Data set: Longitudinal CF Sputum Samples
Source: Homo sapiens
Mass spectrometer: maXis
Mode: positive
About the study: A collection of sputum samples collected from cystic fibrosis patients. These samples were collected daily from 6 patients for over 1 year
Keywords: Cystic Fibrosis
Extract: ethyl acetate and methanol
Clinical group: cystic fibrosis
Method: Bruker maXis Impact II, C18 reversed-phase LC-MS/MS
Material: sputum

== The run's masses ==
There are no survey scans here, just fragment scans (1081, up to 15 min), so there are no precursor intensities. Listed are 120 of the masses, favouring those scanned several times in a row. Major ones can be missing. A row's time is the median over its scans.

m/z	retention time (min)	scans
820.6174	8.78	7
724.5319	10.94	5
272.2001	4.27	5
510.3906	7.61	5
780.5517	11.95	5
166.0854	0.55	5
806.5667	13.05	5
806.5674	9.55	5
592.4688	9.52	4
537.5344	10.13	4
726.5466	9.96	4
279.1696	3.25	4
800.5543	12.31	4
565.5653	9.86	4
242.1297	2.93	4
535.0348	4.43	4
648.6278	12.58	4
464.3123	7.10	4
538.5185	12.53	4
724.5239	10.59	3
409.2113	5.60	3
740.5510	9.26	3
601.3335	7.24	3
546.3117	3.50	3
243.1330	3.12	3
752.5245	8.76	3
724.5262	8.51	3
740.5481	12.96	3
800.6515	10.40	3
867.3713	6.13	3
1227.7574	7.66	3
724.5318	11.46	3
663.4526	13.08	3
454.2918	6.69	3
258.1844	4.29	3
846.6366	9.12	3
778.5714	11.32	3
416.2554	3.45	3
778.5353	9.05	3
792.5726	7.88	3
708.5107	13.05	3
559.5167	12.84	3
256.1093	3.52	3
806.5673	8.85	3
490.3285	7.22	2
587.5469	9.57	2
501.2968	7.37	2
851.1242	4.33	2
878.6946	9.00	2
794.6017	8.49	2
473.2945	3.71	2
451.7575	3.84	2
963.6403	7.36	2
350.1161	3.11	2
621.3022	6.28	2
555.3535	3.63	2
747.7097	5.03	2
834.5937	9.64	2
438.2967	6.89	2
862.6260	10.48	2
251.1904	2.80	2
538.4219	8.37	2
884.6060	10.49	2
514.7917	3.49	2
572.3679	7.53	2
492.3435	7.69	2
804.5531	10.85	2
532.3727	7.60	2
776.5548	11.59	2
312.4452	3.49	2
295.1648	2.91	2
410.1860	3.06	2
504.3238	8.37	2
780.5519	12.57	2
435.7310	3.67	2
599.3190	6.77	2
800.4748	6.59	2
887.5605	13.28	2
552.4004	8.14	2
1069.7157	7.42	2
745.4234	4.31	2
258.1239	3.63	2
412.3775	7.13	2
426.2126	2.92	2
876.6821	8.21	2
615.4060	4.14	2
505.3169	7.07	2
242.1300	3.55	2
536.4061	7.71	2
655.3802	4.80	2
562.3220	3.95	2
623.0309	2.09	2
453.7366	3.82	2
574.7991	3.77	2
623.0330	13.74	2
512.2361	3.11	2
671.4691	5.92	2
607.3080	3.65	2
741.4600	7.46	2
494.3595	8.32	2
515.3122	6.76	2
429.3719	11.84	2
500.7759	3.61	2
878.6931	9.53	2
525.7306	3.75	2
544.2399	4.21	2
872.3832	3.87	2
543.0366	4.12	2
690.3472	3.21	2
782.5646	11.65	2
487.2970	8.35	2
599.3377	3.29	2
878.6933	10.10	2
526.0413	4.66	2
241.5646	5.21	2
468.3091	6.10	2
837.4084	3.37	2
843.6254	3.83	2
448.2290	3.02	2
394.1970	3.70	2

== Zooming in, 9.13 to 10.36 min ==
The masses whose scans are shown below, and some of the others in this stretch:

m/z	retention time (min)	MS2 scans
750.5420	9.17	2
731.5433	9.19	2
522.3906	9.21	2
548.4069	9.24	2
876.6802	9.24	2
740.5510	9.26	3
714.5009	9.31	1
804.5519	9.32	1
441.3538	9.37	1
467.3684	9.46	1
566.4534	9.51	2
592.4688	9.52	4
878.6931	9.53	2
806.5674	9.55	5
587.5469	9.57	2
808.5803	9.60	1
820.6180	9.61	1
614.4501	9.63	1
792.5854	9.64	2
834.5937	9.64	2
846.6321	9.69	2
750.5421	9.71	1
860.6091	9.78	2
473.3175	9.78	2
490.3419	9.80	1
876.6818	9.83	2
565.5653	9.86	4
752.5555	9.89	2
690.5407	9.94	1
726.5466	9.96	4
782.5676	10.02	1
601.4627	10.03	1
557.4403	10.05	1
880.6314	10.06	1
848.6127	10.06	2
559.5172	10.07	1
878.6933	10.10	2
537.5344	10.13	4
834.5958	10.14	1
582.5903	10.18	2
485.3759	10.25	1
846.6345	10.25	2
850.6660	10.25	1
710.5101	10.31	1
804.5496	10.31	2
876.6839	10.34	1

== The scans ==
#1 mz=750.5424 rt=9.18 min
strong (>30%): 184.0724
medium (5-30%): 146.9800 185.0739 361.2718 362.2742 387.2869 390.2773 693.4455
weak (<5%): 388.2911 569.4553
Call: Composition C43H77NO7P+; not identified further. Class: Glycerophospholipids.
Annotated peaks:
  m/z 390.2773 C27H36NO+
  m/z 387.2869 C25H39O3+
  m/z 361.2718 C23H37O3+

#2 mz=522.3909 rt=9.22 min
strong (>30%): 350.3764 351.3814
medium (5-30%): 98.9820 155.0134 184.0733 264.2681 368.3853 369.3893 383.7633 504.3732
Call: Ion C27H57NO6P+, likely [M+H]+ of C27H56NO6P; structure open. Class: Glycerophospholipids. This scan alone may not settle the call.
Candidates for C27H56NO6P [M+H]+, with the chance of each:
  CCCCCCCCC=CCCCCCCCCCCCCNCCOP(=O)(O)OCC(O)CO (in silico): 0.12
  none of these: 0.88
Annotated peaks:
  m/z 368.3853 C24H50NO+
  m/z 350.3764 C24H48N+

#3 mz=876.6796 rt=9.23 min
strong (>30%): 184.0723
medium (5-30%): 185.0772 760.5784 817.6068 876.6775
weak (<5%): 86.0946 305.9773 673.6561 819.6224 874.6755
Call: Probably PC O-44:6, C52H94NO7P, as [M+H]+.
Annotated peaks:
  m/z 876.6775 C52H95NO7P+ precursor
  m/z 817.6068 C49H86O7P+

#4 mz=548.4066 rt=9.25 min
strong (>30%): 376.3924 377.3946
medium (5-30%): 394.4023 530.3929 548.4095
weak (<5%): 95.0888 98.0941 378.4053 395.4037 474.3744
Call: Probably LPE O-24:2, C29H58NO6P, as [M+H]+.
Annotated peaks:
  m/z 548.4095 C29H59NO6P+ precursor
  m/z 530.3929 C29H57NO5P+
  m/z 394.4023 C26H52NO+
  m/z 376.3924 C26H50N+

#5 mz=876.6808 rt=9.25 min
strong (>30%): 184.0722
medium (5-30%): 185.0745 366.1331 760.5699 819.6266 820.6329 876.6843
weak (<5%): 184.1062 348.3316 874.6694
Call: ether phosphatidylcholine; PC O-44:6; C52H94NO7P; [M+H]+. Sum composition; the individual chains are not resolved.

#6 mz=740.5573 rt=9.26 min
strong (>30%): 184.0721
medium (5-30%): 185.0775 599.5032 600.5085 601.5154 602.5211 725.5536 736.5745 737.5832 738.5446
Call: [M+H]+ of PC O-34:4, C42H78NO7P (rule-based lipid annotation). Sum composition; the individual chains are not resolved.
Annotated peaks:
  m/z 602.5211 C35H73NO4P+
  m/z 601.5154 C39H69O4+
  m/z 600.5085 C35H71NO4P+

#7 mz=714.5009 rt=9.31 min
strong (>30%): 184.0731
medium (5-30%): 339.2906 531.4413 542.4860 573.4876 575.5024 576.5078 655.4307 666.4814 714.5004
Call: Composition C39H73NO8P+; not identified further. Class: Glycerophospholipids.
Annotated peaks:
  m/z 714.5004 C39H73NO8P+ precursor
  m/z 666.4814 C38H69NO6P+
  m/z 655.4307 C36H64O8P+

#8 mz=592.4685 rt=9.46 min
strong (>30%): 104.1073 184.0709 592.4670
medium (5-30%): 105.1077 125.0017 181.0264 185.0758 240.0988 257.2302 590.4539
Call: Composition C32H67NO6P+; not identified further. This scan alone may not settle the call.

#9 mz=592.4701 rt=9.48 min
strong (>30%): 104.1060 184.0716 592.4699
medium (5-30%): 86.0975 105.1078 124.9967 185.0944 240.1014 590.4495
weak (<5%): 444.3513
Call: By mass alone: 104.1060 C5H14NO+. Possible markers: 104.1060 (choline). No confident formula. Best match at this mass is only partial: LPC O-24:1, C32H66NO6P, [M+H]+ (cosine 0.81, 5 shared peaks).

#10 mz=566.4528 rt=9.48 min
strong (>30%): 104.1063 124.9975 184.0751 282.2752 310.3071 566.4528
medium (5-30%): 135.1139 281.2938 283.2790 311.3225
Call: Probably LPC O-22:0, C30H64NO6P, as [M+H]+.

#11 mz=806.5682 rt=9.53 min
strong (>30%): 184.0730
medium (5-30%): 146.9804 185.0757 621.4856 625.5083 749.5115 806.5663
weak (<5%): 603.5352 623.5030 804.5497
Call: Ion C46H81NO8P+, likely [M+H]+ of C46H80NO8P; structure open. Class: Glycerophospholipids.
Annotated peaks:
  m/z 806.5663 C46H81NO8P+ precursor
  m/z 621.4856 C41H65O4+

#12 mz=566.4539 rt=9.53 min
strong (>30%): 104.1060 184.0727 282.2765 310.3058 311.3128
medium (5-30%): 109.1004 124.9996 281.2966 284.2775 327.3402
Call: By mass alone: 109.1004 C8H13+, 104.1060 C5H14NO+. Possible markers: 104.1060 (choline). No confident formula. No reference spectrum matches.

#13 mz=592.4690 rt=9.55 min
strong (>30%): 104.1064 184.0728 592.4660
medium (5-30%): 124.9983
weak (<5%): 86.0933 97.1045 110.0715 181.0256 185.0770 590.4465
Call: [M+H]+ of LPC O-24:1, C32H66NO6P.
Annotated peaks:
  m/z 592.4660 C32H67NO6P+ precursor
  m/z 124.9983 C2H6O4P+
  m/z 104.1064 C5H14NO+

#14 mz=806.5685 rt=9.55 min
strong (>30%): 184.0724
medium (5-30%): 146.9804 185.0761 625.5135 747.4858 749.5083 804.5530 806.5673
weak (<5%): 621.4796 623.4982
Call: Ion C46H81NO8P+, likely [M+H]+ of C46H80NO8P; structure open. Class: Glycerophospholipids.
Annotated peaks:
  m/z 806.5673 C46H81NO8P+ precursor
  m/z 749.5083 C43H74O8P+
  m/z 621.4796 C34H70O7P+

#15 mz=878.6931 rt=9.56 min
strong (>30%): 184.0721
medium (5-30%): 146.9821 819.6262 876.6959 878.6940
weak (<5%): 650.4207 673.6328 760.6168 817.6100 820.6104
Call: Ion C52H97NO7P+, likely [M+H]+ of C52H96NO7P; structure open. This scan alone may not settle the call.

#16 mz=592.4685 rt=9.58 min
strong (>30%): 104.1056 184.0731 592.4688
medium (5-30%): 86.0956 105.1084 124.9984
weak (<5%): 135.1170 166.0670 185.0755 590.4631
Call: Probably LPC O-24:1, C32H66NO6P, as [M+H]+. This scan alone may not settle the call.
Annotated peaks:
  m/z 124.9984 C2H6O4P+
  m/z 104.1056 C5H14NO+
  m/z 86.0956 C5H12N+

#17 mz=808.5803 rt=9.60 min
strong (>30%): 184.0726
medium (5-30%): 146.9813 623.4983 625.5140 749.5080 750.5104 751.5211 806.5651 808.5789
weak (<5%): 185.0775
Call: Composition C44H84NNaO8P+; not identified further. Class: Glycerophospholipids. Another ion of the same compound would help confirm this.
Annotated peaks:
  m/z 808.5789 C44H84NNaO8P+ precursor
  m/z 751.5211 C41H77NaO8P+
  m/z 146.9813 C2H5NaO4P+

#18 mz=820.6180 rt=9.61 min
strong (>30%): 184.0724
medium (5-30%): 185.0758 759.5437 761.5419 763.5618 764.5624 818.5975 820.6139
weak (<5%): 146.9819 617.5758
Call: Ion C48H87NO7P+, likely [M+H]+ of C48H86NO7P; structure open. Class: Glycerophospholipids. This scan alone may not settle the call.
Annotated peaks:
  m/z 820.6139 C48H87NO7P+ precursor
  m/z 761.5419 C45H78O7P+

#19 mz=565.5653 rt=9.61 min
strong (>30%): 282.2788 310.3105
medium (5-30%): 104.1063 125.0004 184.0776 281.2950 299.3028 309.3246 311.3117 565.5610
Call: Composition C36H73N2O2+; not identified further. This scan alone may not settle the call.

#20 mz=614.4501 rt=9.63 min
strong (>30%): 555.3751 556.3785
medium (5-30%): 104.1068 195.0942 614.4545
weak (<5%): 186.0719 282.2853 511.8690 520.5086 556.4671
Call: Tentatively the lipid LPC O-24:1 (C32H66NO6P, [M+Na]+). Another ion of the same compound would help confirm this.
Annotated peaks:
  m/z 614.4545 C32H66NNaO6P+ precursor
  m/z 555.3751 C29H57NaO6P+
  m/z 104.1068 C5H14NO+

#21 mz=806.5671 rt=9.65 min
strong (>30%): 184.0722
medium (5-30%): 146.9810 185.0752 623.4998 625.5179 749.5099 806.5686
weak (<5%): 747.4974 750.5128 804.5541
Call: Ion C46H81NO8P+, likely [M+H]+ of C46H80NO8P; structure open. Class: Glycerophospholipids.
Annotated peaks:
  m/z 806.5686 C46H81NO8P+ precursor
  m/z 623.4998 C41H67O4+

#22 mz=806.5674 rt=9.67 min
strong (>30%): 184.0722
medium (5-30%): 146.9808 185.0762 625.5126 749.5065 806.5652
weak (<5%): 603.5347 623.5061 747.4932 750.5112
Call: Ion C46H81NO8P+, likely [M+H]+ of C46H80NO8P; structure open. Class: Glycerophospholipids.
Annotated peaks:
  m/z 806.5652 C46H81NO8P+ precursor
  m/z 749.5065 C43H74O8P+
  m/z 747.4932 C43H72O8P+

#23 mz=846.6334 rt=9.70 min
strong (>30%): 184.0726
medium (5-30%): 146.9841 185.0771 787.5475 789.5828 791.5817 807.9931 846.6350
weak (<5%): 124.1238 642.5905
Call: Tentatively the lipid PC O-42:7 (C50H88NO7P, [M+H]+). This scan alone may not settle the call.
Annotated peaks:
  m/z 846.6350 C50H89NO7P+ precursor
  m/z 146.9841 C4H4O4P+

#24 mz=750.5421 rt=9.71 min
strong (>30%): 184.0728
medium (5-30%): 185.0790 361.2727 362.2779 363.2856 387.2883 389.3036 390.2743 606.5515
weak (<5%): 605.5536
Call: Composition C43H77NO7P+; not identified further. Class: Glycerophospholipids.
Annotated peaks:
  m/z 390.2743 C20H41NO4P+
  m/z 389.3036 C25H41O3+
  m/z 387.2883 C25H39O3+
  m/z 363.2856 C23H39O3+
  m/z 361.2727 C23H37O3+

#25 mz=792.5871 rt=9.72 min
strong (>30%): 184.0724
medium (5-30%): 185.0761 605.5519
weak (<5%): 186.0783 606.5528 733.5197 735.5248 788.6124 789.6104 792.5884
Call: [M+H]+ of PC O-38:6, C46H82NO7P (rule-based lipid annotation).

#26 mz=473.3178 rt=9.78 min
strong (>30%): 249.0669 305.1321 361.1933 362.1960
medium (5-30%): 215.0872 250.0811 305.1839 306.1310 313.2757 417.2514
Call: Best ion formula, uncertain: C29H46O3P+. This scan alone may not settle the call.

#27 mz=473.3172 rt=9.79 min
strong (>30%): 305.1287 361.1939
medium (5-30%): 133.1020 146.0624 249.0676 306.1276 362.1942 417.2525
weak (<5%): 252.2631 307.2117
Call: Composition C29H46O3P+; not identified further. This scan alone may not settle the call.

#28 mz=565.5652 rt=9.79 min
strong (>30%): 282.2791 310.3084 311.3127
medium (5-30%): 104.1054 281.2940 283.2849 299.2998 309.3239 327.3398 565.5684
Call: Composition C36H73N2O2+; not identified further. This scan alone may not settle the call.

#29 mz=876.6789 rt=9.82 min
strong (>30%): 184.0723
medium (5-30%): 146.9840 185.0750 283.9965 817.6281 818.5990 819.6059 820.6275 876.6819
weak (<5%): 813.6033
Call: Ion C52H95NO7P+, likely [M+H]+ of C52H94NO7P; structure open. This scan alone may not settle the call.
Annotated peaks:
  m/z 876.6819 C52H95NO7P+ precursor
  m/z 818.5990 C48H85NO7P+
  m/z 146.9840 C4H4O4P+

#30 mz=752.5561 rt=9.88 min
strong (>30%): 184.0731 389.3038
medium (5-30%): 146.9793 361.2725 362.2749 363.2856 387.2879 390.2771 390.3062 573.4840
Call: Composition C43H79NO7P+; not identified further. Class: Glycerophospholipids.
Annotated peaks:
  m/z 573.4840 C37H65O4+
  m/z 390.2771 C27H36NO+
  m/z 389.3038 C25H41O3+
  m/z 387.2879 C25H39O3+
  m/z 363.2856 C23H39O3+
  m/z 361.2725 C23H37O3+

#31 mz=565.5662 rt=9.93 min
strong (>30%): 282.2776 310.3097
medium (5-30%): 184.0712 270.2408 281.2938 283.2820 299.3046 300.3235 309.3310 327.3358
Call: [M+H]+ of C36H72N2O2; a weak lead is N-[2-(hexadecanoylamino)ethyl]octadecanamide, CCCCCCCCCCCCCCCCCC(=O)NCCNC(=O)CCCCCCCCCCCCCCC or something close to it.
Candidates for C36H72N2O2 [M+H]+, with the chance of each:
  N-[2-(hexadecanoylamino)ethyl]octadecanamide, CCCCCCCCCCCCCCCCCC(=O)NCCNC(=O)CCCCCCCCCCCCCCC: 0.41
  none of these: 0.59
Annotated peaks:
  m/z 327.3358 C20H43N2O+
  m/z 310.3097 C20H40NO+
  m/z 300.3235 C19H42NO+
  m/z 299.3046 C18H39N2O+
  m/z 282.2776 C18H36NO+
  m/z 281.2938 C18H37N2+
  m/z 270.2408 C16H32NO2+

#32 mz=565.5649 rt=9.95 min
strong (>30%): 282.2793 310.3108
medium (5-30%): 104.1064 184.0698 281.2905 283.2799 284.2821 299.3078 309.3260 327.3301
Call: Composition C36H73N2O2+; not identified further. This scan alone may not settle the call.

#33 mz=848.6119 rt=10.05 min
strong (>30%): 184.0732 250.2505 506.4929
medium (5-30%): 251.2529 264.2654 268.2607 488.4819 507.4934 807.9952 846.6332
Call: Level 4: C49H87NO8P+.
Annotated peaks:
  m/z 268.2607 C17H34NO+
  m/z 250.2505 C17H32N+

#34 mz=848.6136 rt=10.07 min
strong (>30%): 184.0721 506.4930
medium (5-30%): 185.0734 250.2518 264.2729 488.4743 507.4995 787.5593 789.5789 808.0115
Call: Precursor ion composition C49H87NO8P+; no structure assigned.
Annotated peaks:
  m/z 787.5593 C47H80O7P+
  m/z 250.2518 C17H32N+

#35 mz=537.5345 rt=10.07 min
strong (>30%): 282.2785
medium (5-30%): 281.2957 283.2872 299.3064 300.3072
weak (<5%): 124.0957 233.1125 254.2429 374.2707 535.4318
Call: [M+H]+ of C34H68N2O2; a weak lead is N-[2-(hexadecanoylamino)ethyl]hexadecanamide, CCCCCCCCCCCCCCCC(=O)NCCNC(=O)CCCCCCCCCCCCCCC or something close to it. This scan alone may not settle the call.
Annotated peaks:
  m/z 282.2785 C18H36NO+

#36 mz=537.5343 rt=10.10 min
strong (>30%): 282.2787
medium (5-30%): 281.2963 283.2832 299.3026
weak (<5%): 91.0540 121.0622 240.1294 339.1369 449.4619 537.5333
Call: Composition C34H69N2O2+; not identified further. This scan alone may not settle the call.

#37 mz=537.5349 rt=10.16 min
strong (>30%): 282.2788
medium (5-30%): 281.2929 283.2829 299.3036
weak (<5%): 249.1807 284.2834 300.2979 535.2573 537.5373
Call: Composition C34H69N2O2+; not identified further. This scan alone may not settle the call.

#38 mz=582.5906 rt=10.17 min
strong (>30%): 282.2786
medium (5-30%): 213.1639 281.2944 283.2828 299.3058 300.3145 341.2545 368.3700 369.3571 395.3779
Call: Best ion formula, uncertain: C36H76N3O2+. This scan alone may not settle the call.

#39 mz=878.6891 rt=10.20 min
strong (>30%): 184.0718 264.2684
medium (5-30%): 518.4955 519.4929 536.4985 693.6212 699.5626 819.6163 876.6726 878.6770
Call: Tentatively the lipid PC O-44:6 (C52H94NO7P, [M+H]+). What was isolated is the M+2 isotope of that ion.

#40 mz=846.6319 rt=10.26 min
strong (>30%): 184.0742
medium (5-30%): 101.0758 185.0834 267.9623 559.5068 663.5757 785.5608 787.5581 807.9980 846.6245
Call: Best ion formula, uncertain: C50H89NO7P+. This scan alone may not settle the call.
Annotated peaks:
  m/z 846.6245 C50H89NO7P+ precursor
  m/z 787.5581 C47H80O7P+
  m/z 559.5068 C37H67O3+

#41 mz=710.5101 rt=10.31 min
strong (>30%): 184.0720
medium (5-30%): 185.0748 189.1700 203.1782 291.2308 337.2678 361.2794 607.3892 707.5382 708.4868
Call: ether phosphatidylcholine; PC O-32:5; C40H72NO7P; [M+H]+. Only the total of carbons and double bonds is known.
Annotated peaks:
  m/z 291.2308 C19H31O2+
  m/z 203.1782 C15H23+

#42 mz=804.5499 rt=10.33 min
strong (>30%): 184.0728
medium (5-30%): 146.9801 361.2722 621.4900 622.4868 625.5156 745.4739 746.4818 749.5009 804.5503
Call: Ion C46H79NO8P+, likely [M+H]+ of C46H78NO8P; structure open. Class: Glycerophospholipids.
Annotated peaks:
  m/z 804.5503 C46H79NO8P+ precursor
  m/z 745.4739 C43H70O8P+
  m/z 625.5156 C41H69O4+
  m/z 361.2722 C23H37O3+

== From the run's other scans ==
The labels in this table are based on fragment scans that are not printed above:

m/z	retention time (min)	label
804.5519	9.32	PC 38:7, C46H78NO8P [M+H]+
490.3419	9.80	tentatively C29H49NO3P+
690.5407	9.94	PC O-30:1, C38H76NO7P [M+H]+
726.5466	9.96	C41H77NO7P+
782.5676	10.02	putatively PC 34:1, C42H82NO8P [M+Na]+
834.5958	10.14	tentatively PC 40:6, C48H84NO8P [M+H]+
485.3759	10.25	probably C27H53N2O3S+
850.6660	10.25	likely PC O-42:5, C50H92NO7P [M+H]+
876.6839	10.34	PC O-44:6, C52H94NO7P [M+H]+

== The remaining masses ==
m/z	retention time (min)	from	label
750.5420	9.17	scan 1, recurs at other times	C43H77NO7P+ (perhaps background, or a peak's tail)
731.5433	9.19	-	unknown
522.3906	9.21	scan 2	probably C27H56NO6P [M+H]+
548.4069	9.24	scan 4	likely LPE O-24:2, C29H58NO6P [M+H]+
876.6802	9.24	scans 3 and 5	likely PC O-44:6, C52H94NO7P [M+H]+
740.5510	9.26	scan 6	PC O-34:4, C42H78NO7P [M+H]+
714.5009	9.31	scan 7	C39H73NO8P+
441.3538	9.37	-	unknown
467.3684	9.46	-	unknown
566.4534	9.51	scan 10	likely LPC O-22:0, C30H64NO6P [M+H]+
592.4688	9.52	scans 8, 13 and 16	LPC O-24:1, C32H66NO6P [M+H]+
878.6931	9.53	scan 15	probably C52H96NO7P [M+H]+
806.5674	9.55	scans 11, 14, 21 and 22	probably C46H80NO8P [M+H]+
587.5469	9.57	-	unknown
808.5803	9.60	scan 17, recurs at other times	probably C44H84NNaO8P+ (perhaps background, or a peak's tail)
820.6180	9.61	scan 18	probably C48H86NO7P [M+H]+
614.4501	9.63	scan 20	tentatively LPC O-24:1, C32H66NO6P [M+Na]+
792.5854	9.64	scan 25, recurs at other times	PC O-38:6, C46H82NO7P [M+H]+ (perhaps background, or a peak's tail)
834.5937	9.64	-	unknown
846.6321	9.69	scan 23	tentatively PC O-42:7, C50H88NO7P [M+H]+
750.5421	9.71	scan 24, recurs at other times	C43H77NO7P+ (perhaps background, or a peak's tail)
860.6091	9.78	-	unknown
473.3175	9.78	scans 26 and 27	tentatively C29H46O3P+
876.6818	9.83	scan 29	probably C52H94NO7P [M+H]+
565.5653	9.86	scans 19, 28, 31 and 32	tentatively N-[2-(hexadecanoylamino)ethyl]octadecanamide or an isomer, C36H72N2O2 [M+H]+, usually a lab contaminant
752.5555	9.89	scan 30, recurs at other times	C43H79NO7P+ (perhaps background, or a peak's tail)
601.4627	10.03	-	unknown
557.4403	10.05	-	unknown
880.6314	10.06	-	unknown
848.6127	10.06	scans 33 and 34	C49H87NO8P+
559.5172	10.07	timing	probably [M+Na]+ of the molecule that gives 537.5344 (tentatively N-[2-(hexadecanoylamino)ethyl]hexadecanamide or an isomer), usually a lab contaminant
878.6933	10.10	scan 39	perhaps an isotope peak of C52H95NO7P+
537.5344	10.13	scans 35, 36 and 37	tentatively N-[2-(hexadecanoylamino)ethyl]hexadecanamide or an isomer, C34H68N2O2 [M+H]+, usually a lab contaminant
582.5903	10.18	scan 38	tentatively C36H76N3O2+
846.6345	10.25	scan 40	tentatively C50H89NO7P+
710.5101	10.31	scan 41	PC O-32:5, C40H72NO7P [M+H]+
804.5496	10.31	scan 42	probably C46H78NO8P [M+H]+

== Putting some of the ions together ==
- At 10.13 min, 2 masses probably come from one molecule, tentatively N-[2-(hexadecanoylamino)ethyl]hexadecanamide or an isomer (C34H68N2O2), usually a lab contaminant: 537.5344 [M+H]+ and 559.5172 [M+Na]+.